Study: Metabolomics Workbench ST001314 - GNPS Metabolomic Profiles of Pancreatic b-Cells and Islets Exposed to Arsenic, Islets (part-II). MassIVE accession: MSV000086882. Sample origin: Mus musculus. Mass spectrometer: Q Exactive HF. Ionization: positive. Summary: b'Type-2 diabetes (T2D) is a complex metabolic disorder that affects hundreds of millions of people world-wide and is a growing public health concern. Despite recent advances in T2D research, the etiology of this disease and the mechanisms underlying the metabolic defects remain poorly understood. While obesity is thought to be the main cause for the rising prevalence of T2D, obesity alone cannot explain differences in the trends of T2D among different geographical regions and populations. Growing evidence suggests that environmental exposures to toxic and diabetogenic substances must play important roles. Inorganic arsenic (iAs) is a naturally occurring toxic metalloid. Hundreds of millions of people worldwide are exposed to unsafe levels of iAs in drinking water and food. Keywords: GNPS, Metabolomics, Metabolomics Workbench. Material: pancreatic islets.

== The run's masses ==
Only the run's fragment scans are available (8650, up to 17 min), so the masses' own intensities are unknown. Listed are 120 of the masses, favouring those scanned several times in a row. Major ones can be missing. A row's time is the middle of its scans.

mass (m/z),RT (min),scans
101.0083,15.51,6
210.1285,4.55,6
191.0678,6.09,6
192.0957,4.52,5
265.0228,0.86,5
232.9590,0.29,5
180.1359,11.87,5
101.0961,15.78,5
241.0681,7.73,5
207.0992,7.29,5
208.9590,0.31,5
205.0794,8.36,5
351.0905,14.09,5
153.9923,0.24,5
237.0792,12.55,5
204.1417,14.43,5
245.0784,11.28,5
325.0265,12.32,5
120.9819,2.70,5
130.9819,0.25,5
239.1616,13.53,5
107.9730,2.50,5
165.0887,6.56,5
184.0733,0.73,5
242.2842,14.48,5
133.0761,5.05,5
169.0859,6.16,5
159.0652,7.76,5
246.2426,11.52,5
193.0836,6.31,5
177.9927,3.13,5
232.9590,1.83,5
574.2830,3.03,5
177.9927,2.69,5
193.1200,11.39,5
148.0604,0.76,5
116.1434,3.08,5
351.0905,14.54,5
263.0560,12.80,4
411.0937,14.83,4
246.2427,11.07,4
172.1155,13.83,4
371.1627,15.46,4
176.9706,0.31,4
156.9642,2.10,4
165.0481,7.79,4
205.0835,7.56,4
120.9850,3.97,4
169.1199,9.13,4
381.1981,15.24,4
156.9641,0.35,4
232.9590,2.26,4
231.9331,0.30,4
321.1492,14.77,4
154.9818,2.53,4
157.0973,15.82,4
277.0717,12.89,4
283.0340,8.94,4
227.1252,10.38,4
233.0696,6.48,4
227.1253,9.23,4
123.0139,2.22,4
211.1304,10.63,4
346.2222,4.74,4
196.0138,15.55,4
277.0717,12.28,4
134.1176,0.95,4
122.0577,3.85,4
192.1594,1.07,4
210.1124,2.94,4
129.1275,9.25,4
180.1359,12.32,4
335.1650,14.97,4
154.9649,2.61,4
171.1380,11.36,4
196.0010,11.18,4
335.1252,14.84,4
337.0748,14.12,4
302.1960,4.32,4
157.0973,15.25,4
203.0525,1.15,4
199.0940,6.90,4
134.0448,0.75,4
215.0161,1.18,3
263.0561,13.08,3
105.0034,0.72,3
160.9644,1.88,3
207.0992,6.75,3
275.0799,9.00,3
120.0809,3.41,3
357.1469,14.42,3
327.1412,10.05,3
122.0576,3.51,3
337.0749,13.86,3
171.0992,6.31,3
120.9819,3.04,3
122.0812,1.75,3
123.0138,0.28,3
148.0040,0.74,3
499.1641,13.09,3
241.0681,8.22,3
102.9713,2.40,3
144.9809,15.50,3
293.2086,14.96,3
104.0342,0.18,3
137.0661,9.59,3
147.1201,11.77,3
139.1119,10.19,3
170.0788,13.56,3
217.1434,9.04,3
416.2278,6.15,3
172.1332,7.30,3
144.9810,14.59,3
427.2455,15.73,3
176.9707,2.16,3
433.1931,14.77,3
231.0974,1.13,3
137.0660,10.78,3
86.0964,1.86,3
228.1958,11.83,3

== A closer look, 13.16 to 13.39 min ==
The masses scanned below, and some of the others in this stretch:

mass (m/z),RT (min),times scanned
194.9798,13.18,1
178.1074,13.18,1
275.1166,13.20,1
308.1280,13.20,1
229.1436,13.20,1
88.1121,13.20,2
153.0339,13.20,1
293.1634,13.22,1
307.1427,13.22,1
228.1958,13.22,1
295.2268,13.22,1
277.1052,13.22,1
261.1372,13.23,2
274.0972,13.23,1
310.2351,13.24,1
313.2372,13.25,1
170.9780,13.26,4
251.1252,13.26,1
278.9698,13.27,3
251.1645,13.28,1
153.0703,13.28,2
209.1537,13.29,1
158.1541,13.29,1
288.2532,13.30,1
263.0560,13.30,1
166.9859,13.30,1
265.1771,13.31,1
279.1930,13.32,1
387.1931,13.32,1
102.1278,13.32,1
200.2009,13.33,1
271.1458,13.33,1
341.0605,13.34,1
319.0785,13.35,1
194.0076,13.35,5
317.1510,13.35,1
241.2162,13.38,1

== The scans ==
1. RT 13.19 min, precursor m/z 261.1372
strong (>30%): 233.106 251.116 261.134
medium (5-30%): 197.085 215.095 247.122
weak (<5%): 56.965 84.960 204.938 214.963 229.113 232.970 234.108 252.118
Reads as metal adduct ion. (p = 0.74)

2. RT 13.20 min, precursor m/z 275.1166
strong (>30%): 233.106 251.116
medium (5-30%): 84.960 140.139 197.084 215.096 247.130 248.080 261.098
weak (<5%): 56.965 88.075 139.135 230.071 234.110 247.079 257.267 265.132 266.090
Neutral losses: C2H2O to 233.106, C2H4O2 to 215.096. No formula scored well. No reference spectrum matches.

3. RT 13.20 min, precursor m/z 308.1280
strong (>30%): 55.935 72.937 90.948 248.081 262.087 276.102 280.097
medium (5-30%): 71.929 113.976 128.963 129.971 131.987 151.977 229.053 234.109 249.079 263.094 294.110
Reads as iron adduct ion (FeC12H28O5+). (p = 0.92)

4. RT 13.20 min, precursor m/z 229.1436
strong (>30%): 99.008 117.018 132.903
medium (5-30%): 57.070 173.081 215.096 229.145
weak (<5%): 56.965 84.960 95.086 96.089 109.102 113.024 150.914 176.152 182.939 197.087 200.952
Ion C12H21O4+, likely [M+H]+ of C12H20O4; structure open. (p = 0.99). Likely class: Fatty Acyls.
Fragment ions:
- 229.145 C12H21O4+ (precursor)
- 173.081 C8H13O4+ (loss of C4H8)
- 117.018 C4H5O4+
- 113.024 C5H5O3+
- 99.008 C4H3O3+
- 57.070 C4H9+
Ranked candidates for C12H20O4 [M+H]+:
- Dibutyl maleate, CCCCOC(=O)C=CC(=O)OCCCC, p=0.26
- bis(2-methylpropyl) (E)-but-2-enedioate, CC(C)COC(=O)C=CC(=O)OCC(C)C, p=0.16
- bis(2-methylpropyl) 2-methylidenepropanedioate, C=C(C(=O)OCC(C)C)C(=O)OCC(C)C, p=0.06
- other, p=0.52

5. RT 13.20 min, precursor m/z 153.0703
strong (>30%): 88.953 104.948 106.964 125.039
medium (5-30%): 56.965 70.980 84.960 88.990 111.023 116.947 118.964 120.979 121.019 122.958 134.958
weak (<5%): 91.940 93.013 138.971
Neutral losses: C2H4 to 125.039, C3H6 to 111.023. No formula scored well. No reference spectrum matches.

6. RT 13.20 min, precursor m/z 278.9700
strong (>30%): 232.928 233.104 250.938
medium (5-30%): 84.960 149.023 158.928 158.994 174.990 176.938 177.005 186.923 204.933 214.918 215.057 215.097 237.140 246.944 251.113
Reads as inorganic or metal-containing ion. A better scan would help confirm this. (p = 0.78)

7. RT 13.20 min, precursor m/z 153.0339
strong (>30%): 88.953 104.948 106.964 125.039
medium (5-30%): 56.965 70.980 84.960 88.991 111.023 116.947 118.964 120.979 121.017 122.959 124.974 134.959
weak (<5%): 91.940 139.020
Neutral losses: CO to 125.039, C2H2O to 111.023. No formula scored well. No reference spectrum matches.

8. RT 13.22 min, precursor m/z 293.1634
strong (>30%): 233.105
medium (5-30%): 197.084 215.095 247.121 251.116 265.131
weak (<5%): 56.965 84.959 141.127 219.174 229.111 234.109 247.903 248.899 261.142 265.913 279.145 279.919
Reads as metal adduct ion. (p = 0.66)

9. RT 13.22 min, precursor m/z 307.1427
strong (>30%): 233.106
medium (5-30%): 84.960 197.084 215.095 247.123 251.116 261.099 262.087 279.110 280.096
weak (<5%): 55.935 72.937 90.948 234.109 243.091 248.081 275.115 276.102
Reads as iron adduct ion (FeC10H27N4O3+). (p = 0.74)

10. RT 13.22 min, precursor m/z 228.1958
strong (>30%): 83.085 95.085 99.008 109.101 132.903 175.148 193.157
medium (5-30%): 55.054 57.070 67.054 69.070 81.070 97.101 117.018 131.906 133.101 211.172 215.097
The ion is C13H26NO2+. (p = 0.99).
Fragment ions:
- 175.148 C13H19+ (loss of 2 H2O + NH3)
- 133.101 C10H13+
- 109.101 C8H13+
- 97.101 C7H13+
- 95.085 C7H11+
- 83.085 C6H11+
- 81.070 C6H9+
- 69.070 C5H9+
- 67.054 C5H7+
- 57.070 C4H9+
- 55.054 C4H7+

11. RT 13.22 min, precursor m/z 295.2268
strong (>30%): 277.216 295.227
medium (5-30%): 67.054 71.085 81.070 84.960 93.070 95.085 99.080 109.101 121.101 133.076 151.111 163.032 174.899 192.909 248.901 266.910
The ion is C18H31O3+. (p = 1.00).
Fragment ions:
- 295.227 C18H31O3+ (precursor)
- 277.216 C18H29O2+ (loss of H2O)
- 151.111 C10H15O+
- 121.101 C9H13+
- 109.101 C8H13+
- 99.080 C6H11O+
- 95.085 C7H11+
- 93.070 C7H9+
- 81.070 C6H9+
- 71.085 C5H11+
- 67.054 C5H7+

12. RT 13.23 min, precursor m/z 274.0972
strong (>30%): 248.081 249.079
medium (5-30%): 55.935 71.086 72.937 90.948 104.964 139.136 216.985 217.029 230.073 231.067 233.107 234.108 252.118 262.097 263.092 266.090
Reads as iron adduct ion (FeC10H22N2O3+). (p = 0.83)

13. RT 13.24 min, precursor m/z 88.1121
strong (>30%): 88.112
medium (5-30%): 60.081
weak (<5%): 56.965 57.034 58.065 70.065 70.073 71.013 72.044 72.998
Ion C5H14N+, likely [M+H]+ of C5H13N; structure open.

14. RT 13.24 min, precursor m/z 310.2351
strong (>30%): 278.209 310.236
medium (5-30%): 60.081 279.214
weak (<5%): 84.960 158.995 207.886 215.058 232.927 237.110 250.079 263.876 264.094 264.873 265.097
Ion C16H33NNaO3+, likely [M+Na]+ of C16H33NO3; structure open. (p = 0.85). Likely class: Carboxylic acids and derivatives. Another ion of the same compound would help confirm this.
Fragment ions:
- 310.236 C16H33NNaO3+ (precursor)
- 278.209 C15H29NNaO2+ (loss of CH4O)
- 60.081 C3H10N+

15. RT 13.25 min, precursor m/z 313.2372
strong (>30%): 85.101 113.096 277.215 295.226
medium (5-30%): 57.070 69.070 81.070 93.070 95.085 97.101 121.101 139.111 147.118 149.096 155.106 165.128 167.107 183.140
The ion is C18H33O4+. (p = 0.99).
Fragment ions:
- 295.226 C18H31O3+ (loss of H2O)
- 277.215 C18H29O2+ (loss of 2 H2O)
- 167.107 C10H15O2+
- 165.128 C11H17O+
- 155.106 C9H15O2+
- 149.096 C10H13O+
- 147.118 C11H15+
- 139.111 C9H15O+
- 121.101 C9H13+
- 113.096 C7H13O+
- 97.101 C7H13+
- 95.085 C7H11+
- 93.070 C7H9+
- 85.101 C6H13+
- 81.070 C6H9+
- 69.070 C5H9+
- 57.070 C4H9+

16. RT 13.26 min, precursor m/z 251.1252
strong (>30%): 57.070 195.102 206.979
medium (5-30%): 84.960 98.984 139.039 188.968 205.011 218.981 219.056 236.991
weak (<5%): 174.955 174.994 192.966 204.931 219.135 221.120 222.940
Tentative composition C12H20NaO4+. (p = 0.51).
Fragment ions:
- 195.102 C11H15O3+
- 139.039 C7H7O3+
- 57.070 C4H9+

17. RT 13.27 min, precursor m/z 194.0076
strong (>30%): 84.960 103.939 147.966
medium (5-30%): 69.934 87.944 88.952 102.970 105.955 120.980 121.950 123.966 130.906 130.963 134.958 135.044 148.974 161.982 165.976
Reads as inorganic or metal-containing ion. (p = 0.80)

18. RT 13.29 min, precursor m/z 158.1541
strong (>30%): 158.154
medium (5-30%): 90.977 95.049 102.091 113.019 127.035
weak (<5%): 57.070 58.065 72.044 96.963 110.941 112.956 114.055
Tentative composition C9H20NO+.

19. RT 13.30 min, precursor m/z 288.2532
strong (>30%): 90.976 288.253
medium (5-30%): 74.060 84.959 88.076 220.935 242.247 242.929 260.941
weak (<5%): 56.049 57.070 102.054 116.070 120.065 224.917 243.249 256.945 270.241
Appears at about the same time as scan 14, and the two masses fit one molecule, C16H33NO3, as [M+Na]+ there and [M+H]+ here. So this ion is probably C16H34NO3+.

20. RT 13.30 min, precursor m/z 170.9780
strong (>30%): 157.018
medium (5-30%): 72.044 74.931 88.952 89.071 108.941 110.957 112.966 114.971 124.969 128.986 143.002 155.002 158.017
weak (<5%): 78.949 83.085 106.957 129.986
Neutral losses: C2H4O2 to 110.957. No formula scored well. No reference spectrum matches.

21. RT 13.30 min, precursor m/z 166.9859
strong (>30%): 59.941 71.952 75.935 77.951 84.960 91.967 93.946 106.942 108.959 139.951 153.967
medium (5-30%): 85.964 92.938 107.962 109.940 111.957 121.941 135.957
Reads as inorganic or metal-containing ion. (p = 0.80)

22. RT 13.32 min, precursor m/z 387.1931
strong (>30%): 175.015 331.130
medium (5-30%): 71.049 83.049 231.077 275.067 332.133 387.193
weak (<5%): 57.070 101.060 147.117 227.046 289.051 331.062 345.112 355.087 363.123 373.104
Tentative composition C21H27N2O5+.

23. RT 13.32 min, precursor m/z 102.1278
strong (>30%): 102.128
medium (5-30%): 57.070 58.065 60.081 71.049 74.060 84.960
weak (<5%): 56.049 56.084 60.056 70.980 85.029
The ion is C6H16N+.

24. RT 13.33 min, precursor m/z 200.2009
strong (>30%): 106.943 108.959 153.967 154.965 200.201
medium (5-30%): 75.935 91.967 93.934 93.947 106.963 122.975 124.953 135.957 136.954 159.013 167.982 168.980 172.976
The ion is C12H26NO+. Some main peaks are unassigned, so the spectrum may be mixed.

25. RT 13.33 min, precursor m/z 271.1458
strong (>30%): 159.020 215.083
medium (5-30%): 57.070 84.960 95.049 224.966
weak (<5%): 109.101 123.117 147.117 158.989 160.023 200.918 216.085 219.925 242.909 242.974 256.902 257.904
Ion C14H24O3P+, likely [M+H]+ of C14H23O3P; structure open. (p = 0.85). Likely class: Benzene and substituted derivatives.
Fragment ions:
- 215.083 C10H16O3P+ (loss of C4H8)
- 159.020 C6H8O3P+
- 57.070 C4H9+
Ranked candidates for C14H23O3P [M+H]+:
- (2,4-ditert-butylphenyl) dihydrogen phosphite, CC(C)(C)c1ccc(OP(O)O)c(C(C)(C)C)c1, p=0.36
- other, p=0.64

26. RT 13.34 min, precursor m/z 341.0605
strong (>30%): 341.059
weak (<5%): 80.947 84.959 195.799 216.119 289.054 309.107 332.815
The ion is C20H14NaO2S+. Another ion of the same compound would help confirm this.

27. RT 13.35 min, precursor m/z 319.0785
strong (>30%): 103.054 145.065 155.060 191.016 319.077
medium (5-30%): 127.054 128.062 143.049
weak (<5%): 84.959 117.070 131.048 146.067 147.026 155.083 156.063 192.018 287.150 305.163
Ion C20H15O2S+, likely [M+H]+ of C20H14O2S; structure open. (p = 0.99).
Fragment ions:
- 319.077 C20H15O2S+ (precursor)
- 191.016 C10H7O2S+
- 145.065 C10H9O+
- 143.049 C10H7O+
- 131.048 C9H7O+
- 128.062 C10H8+•
- 127.054 C10H7+
- 103.054 C8H7+
Ranked candidates for C20H14O2S [M+H]+:
- 2-naphthalen-2-ylsulfonylnaphthalene, O=S(=O)(c1ccc2ccccc2c1)c1ccc2ccccc2c1, p=0.24
- 2-naphthalen-1-ylsulfonylnaphthalene, O=S(=O)(c1ccc2ccccc2c1)c1cccc2ccccc12, p=0.12
- 1-naphthalen-1-ylsulfonylnaphthalene, O=S(=O)(c1cccc2ccccc12)c1cccc2ccccc12, p=0.07
- other, p=0.57

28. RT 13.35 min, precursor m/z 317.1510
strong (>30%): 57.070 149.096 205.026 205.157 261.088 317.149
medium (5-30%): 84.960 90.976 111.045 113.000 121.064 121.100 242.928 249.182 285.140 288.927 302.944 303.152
Neutral losses: C4H8 to 261.088. No formula scored well. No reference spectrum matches.

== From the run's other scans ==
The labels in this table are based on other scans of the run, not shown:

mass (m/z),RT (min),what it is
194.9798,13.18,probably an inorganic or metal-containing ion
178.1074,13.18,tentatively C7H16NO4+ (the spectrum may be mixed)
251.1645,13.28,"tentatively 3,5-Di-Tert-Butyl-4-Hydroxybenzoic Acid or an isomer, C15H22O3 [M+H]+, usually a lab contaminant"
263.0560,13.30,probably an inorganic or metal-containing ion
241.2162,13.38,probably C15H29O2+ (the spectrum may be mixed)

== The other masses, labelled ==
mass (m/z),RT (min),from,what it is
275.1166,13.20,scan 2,unknown
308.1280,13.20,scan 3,probably an iron adduct ion
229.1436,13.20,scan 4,probably C12H20O4 [M+H]+
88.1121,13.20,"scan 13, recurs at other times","probably C5H13N [M+H]+ (perhaps background, or a peak's tail)"
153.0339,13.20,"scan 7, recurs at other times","unknown (perhaps background, or a peak's tail)"
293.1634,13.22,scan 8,probably a metal adduct ion
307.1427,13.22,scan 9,probably an iron adduct ion
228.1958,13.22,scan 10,C13H26NO2+
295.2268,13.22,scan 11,C18H31O3+
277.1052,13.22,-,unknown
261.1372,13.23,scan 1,probably a metal adduct ion
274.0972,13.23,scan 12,probably an iron adduct ion
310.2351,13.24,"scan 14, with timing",probably [M+Na]+ of the molecule that gives 288.2532 (C16H33NO3)
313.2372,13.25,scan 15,C18H33O4+
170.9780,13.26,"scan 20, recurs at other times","unknown (perhaps background, or a peak's tail)"
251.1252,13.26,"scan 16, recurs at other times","tentatively C12H20NaO4+ (perhaps background, or a peak's tail)"
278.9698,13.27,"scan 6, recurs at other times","probably an inorganic or metal-containing ion (perhaps background, or a peak's tail)"
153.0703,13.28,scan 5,unknown
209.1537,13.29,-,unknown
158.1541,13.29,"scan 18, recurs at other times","tentatively C9H20NO+ (perhaps background, or a peak's tail)"
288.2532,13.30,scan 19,probably C16H33NO3 [M+H]+
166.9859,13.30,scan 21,probably an inorganic or metal-containing ion
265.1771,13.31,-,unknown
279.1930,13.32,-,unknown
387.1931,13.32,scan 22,tentatively C21H27N2O5+
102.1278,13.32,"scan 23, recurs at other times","probably C6H16N+ (perhaps background, or a peak's tail)"
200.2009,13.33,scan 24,probably C12H26NO+ (the spectrum may be mixed)
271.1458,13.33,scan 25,probably C14H23O3P [M+H]+
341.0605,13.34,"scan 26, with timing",probably [M+Na]+ of the molecule that gives 319.0785 (C20H14O2S)
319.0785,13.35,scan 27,probably C20H14O2S [M+H]+
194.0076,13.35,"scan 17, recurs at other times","probably an inorganic or metal-containing ion (perhaps background, or a peak's tail)"
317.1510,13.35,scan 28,unknown

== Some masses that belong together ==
- At 13.30 min, 2 masses probably come from one molecule, C16H33NO3: 288.2532 [M+H]+ and 310.2351 [M+Na]+.
- At 13.35 min, 2 masses probably come from one molecule, C20H14O2S: 319.0785 [M+H]+ and 341.0605 [M+Na]+.